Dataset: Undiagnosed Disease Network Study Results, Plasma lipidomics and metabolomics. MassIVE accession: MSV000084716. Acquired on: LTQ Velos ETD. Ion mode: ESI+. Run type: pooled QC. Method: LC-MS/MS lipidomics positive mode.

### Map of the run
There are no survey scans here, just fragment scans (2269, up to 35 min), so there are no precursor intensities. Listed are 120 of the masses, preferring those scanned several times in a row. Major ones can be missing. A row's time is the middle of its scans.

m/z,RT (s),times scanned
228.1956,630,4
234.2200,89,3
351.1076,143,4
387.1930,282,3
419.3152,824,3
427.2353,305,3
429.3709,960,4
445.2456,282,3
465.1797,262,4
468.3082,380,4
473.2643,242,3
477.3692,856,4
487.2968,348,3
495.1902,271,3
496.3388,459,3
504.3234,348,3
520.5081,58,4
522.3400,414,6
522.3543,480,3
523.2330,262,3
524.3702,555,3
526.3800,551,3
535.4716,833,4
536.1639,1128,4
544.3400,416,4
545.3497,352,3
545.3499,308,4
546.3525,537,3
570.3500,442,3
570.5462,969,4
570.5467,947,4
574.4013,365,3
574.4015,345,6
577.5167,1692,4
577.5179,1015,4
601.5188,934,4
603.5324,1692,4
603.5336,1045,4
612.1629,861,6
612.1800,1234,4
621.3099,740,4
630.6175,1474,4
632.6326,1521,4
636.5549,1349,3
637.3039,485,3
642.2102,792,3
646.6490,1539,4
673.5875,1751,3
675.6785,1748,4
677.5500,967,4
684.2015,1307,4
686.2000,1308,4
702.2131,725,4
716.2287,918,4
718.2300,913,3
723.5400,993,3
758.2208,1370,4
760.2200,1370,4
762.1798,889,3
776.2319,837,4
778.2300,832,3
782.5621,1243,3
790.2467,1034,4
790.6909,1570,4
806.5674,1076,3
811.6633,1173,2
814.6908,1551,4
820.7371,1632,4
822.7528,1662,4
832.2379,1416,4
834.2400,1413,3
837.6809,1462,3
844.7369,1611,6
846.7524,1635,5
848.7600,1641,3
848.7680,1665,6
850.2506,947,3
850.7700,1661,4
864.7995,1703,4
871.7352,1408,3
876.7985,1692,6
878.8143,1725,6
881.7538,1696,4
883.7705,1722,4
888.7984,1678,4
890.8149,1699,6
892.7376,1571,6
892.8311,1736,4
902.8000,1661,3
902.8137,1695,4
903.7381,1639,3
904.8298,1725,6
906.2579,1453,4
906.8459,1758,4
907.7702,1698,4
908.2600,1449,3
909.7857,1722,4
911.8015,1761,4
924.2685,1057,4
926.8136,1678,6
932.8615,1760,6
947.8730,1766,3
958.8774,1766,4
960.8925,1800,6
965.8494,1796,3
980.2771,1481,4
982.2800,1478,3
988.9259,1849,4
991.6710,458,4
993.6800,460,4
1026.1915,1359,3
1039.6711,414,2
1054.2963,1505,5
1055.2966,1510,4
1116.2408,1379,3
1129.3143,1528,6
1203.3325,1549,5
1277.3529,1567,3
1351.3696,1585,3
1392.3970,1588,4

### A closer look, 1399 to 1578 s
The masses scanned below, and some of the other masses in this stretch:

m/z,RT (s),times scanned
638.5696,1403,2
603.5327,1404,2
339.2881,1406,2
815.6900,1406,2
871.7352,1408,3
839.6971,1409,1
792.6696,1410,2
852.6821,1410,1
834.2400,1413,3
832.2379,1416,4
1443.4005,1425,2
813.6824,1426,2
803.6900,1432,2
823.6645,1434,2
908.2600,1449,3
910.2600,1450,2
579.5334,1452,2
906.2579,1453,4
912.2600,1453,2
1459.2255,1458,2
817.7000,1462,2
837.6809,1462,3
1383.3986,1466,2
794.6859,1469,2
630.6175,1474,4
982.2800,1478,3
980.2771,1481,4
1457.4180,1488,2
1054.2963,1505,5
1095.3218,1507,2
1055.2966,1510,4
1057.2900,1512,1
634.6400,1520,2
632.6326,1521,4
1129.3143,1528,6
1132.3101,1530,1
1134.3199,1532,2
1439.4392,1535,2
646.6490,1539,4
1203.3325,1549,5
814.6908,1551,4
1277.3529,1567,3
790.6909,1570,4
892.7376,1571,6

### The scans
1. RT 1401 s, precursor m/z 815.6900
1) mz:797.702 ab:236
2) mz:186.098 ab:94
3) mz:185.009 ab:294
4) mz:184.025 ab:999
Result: Ion formula probably C47H94N2O6P+. What was isolated is the M+2 isotope of that ion.

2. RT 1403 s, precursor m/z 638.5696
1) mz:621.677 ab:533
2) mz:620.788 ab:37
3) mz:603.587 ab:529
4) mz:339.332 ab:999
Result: Ion formula C39H76NO5+; adduct and structure open. This scan alone may not settle the call. Some main peaks are unassigned, so the spectrum may be mixed.

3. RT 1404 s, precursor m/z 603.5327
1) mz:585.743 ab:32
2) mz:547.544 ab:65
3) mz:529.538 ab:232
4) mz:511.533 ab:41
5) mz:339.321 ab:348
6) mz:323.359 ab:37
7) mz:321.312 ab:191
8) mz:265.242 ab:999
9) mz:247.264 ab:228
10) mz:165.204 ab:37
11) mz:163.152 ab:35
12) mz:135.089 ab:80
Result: Ion formula probably C39H71O4+. This scan alone may not settle the call.

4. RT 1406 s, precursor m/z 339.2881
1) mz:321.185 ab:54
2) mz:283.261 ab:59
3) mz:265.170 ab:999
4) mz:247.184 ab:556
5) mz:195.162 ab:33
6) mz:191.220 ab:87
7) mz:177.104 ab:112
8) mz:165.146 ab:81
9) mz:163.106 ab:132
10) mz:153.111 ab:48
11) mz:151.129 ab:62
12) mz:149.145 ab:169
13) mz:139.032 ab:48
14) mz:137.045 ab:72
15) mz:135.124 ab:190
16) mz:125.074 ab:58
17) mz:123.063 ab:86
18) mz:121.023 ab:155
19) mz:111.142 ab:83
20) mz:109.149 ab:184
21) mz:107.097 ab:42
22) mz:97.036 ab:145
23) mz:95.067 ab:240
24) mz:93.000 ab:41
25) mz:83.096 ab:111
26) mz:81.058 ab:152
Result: Ion formula C21H39O3+; adduct and structure open. This scan alone may not settle the call. Some main peaks are unassigned, so the spectrum may be mixed.

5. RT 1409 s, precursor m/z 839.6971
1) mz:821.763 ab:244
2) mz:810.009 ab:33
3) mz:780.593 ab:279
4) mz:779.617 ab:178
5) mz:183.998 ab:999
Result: Ion formula probably C49H96N2O6P+. This scan alone may not settle the call. Some main peaks are unassigned, so the spectrum may be mixed.

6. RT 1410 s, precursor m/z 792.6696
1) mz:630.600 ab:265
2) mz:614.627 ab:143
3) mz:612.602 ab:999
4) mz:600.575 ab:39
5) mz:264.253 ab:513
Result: Probably HexCer 42:2;O2, C48H91NO8, as [M+H-H2O]+. This scan alone may not settle the call. Confidence 0.76.
Assigned peaks: 630.600 C38H80NO5+

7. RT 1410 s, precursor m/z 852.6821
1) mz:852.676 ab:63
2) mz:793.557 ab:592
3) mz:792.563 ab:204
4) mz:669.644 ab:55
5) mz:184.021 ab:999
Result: Ion formula probably C50H95NO7P+. This scan alone may not settle the call. Some main peaks are unassigned, so the spectrum may be mixed.

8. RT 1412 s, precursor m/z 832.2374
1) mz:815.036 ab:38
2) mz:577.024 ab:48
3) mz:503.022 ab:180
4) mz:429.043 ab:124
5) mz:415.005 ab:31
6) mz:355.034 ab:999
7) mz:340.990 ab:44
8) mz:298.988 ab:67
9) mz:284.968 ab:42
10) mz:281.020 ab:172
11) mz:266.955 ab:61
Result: Likely siloxane background ion. This scan alone may not settle the call. Confidence 0.93.

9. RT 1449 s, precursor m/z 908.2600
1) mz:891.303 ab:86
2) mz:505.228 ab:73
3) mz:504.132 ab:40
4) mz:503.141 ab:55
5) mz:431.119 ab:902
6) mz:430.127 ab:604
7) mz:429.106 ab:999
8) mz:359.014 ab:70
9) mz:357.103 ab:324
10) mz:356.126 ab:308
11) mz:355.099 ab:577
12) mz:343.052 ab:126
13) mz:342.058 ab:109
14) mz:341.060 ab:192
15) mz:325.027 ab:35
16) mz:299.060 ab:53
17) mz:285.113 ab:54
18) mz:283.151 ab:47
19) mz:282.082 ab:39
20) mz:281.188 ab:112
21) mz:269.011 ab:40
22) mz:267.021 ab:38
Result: Likely siloxane background ion. This scan alone may not settle the call. Confidence 0.93.

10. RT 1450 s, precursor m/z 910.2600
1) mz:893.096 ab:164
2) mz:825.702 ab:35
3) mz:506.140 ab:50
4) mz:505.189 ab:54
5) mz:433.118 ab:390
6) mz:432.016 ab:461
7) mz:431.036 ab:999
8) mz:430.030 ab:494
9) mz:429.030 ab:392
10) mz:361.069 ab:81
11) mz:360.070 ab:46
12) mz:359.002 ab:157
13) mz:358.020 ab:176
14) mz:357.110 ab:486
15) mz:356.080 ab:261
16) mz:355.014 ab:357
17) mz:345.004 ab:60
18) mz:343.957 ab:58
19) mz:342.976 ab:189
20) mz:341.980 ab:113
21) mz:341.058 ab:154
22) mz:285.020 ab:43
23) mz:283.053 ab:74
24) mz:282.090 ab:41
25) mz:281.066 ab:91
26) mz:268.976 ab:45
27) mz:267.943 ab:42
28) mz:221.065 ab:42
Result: Ion formula probably C40H48NO23+. Confidence 0.52.
Assigned peaks: 505.189 C22H33O13+; 433.118 C14H25O15+; 432.016 C15H12O15+•; 429.030 C16H13O14+; 361.069 C21H13O6+; 360.070 C17H14NO8+; 356.080 C11H18NO12+; 355.014 C10H11O14+; 282.090 C20H12NO+; 281.066 C13H13O7+; 221.065 C8H13O7+

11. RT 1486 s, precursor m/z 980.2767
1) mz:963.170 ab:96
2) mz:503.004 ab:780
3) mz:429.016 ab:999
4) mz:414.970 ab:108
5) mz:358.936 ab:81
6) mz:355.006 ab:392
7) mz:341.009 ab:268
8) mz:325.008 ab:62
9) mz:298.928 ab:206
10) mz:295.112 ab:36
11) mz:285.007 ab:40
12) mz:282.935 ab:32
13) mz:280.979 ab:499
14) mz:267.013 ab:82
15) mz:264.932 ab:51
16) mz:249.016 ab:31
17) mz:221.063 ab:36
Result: Ion C45H51NNaO22+, likely [M+Na]+ of C45H51NO22; structure open. This scan alone may not settle the call. Confidence 0.86.
Assigned peaks: 355.006 C15H8NaO9+; 267.013 C11H7O8+

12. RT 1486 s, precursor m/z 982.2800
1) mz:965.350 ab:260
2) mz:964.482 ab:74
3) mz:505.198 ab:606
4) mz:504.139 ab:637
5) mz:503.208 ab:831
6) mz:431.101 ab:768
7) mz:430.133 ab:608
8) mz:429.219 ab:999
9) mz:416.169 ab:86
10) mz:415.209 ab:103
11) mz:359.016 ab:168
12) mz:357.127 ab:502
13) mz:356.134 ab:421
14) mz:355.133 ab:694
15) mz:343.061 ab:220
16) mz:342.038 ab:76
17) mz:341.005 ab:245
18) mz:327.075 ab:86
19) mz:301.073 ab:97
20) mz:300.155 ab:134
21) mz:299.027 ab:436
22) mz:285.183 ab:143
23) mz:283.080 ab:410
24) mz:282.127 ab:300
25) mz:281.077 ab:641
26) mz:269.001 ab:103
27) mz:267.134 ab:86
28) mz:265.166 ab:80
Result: Ion formula probably C43H52NO25+. This scan alone may not settle the call. Confidence 0.76.
Assigned peaks: 505.198 C33H29O5+; 503.208 C30H31O7+; 431.101 C14H23O15+; 430.133 C18H24NO11+; 416.169 C22H26NO7+; 415.209 C24H31O6+; 357.127 C27H17O+; 356.134 C16H22NO8+; 355.133 C24H19O3+; 343.061 C21H11O5+; 299.027 C11H9NO9+•; 283.080 C13H15O7+; 282.127 C21H16N+; 269.001 C6H7NO11+•; 265.166 C12H25O6+

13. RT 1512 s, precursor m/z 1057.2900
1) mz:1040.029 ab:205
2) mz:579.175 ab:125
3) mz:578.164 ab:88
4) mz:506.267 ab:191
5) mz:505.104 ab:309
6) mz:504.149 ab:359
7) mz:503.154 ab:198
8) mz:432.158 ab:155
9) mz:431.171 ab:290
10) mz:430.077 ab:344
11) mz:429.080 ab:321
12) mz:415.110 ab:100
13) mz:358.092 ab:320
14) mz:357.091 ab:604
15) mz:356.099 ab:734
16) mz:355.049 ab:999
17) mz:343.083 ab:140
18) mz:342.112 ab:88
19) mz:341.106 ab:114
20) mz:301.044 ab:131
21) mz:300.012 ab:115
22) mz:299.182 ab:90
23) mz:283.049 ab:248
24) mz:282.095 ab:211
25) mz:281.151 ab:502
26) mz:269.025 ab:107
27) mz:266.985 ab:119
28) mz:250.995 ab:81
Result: Likely siloxane background ion. This scan alone may not settle the call. Confidence 0.92.

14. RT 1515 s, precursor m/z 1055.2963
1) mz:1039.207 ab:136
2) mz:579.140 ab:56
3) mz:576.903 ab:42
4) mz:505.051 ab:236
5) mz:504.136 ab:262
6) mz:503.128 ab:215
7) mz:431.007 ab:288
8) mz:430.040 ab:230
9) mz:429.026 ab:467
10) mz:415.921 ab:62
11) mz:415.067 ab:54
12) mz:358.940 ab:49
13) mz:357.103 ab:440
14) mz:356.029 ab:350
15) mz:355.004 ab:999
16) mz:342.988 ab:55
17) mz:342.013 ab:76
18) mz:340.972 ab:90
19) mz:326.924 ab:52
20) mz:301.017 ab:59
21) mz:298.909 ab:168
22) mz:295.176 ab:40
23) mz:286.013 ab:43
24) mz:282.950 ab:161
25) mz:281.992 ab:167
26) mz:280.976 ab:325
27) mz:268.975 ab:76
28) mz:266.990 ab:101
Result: Likely siloxane background ion. This scan alone may not settle the call. Confidence 0.93.

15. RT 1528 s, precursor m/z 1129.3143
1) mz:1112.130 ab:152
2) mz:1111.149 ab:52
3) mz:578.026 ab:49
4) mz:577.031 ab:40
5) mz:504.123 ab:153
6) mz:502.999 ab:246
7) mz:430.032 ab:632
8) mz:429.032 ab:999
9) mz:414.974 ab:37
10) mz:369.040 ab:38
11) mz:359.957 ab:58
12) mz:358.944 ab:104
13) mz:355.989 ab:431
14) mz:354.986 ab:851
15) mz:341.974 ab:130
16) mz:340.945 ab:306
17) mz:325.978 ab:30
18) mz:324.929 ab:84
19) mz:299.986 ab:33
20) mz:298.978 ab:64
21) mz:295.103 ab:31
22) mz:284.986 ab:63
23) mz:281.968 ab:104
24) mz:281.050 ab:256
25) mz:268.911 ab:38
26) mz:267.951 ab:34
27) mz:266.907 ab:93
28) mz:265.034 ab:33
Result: Likely siloxane background ion. This scan alone may not settle the call. Confidence 0.93.

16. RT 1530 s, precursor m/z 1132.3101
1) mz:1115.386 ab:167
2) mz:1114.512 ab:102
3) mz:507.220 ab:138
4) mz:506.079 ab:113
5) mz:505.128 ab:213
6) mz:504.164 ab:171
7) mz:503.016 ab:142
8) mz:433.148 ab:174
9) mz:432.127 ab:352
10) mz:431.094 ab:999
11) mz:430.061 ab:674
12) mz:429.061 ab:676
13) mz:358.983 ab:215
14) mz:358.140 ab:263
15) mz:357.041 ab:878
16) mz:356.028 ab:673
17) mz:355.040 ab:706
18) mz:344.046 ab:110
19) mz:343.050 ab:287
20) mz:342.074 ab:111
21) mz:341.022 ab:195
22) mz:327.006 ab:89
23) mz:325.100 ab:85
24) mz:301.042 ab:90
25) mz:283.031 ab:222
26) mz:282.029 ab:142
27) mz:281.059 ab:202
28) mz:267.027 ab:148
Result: Likely siloxane background ion. This scan alone may not settle the call. Confidence 0.93.

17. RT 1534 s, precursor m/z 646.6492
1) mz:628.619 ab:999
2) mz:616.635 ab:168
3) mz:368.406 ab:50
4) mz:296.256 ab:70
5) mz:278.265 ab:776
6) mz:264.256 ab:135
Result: Ion formula C43H84NO2+; adduct and structure open. This scan alone may not settle the call.

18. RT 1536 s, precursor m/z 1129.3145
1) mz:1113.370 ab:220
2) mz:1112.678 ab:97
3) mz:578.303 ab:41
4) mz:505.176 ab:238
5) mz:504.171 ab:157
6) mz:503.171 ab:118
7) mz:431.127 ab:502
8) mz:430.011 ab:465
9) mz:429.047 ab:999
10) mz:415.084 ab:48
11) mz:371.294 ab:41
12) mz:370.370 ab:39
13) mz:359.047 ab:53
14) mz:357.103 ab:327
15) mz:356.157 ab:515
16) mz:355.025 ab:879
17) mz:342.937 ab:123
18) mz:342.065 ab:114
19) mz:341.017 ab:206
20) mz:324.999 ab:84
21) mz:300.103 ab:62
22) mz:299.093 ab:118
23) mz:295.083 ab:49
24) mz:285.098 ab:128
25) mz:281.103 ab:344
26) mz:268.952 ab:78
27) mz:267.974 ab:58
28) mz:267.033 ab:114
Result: Likely siloxane background ion. This scan alone may not settle the call. Confidence 0.93.

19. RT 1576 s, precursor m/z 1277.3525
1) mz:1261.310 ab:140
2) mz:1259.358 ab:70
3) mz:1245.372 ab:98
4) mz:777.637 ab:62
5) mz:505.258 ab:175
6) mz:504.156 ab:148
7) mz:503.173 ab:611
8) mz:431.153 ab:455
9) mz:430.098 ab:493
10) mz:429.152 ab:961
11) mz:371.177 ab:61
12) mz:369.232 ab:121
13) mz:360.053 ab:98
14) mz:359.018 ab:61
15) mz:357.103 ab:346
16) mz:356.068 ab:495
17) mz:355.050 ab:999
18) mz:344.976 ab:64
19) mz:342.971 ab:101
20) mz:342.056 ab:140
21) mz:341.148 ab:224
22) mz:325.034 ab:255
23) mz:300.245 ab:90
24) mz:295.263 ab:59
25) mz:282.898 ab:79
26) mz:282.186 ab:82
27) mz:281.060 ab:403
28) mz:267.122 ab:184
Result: Likely siloxane background ion. This scan alone may not settle the call. Confidence 0.93.

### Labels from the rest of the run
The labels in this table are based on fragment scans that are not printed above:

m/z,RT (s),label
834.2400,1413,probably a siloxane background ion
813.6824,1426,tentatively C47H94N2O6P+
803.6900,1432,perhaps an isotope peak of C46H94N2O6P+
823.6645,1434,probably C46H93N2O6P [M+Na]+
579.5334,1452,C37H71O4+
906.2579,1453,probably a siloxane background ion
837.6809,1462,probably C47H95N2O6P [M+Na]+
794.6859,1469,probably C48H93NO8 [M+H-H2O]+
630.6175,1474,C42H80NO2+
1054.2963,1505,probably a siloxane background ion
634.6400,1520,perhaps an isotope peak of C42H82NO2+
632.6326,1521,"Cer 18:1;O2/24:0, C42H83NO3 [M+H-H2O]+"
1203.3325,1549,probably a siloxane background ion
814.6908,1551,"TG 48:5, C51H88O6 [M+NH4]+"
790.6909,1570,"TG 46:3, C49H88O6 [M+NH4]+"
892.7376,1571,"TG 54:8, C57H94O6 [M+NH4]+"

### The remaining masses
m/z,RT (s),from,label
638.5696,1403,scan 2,probably C39H76NO5+ (the spectrum may be mixed)
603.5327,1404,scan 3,tentatively C39H71O4+
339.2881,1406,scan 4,probably C21H39O3+ (the spectrum may be mixed)
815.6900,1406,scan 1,perhaps an isotope peak of C47H94N2O6P+
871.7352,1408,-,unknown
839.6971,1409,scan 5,tentatively C49H96N2O6P+ (the spectrum may be mixed)
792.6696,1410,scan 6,"likely HexCer 42:2;O2, C48H91NO8 [M+H-H2O]+"
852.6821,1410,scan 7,tentatively C50H95NO7P+ (the spectrum may be mixed)
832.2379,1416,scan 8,probably a siloxane background ion
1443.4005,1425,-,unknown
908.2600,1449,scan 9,probably a siloxane background ion
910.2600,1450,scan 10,tentatively C40H48NO23+
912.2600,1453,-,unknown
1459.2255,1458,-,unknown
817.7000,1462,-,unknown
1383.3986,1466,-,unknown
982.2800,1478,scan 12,tentatively C43H52NO25+
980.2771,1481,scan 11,probably C45H51NO22 [M+Na]+
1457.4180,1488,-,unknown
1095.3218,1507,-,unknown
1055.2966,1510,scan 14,probably a siloxane background ion
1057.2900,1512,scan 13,probably a siloxane background ion
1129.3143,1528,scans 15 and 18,probably a siloxane background ion
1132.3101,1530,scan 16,probably a siloxane background ion
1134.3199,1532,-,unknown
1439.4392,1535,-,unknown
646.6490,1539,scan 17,probably C43H84NO2+
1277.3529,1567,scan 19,probably a siloxane background ion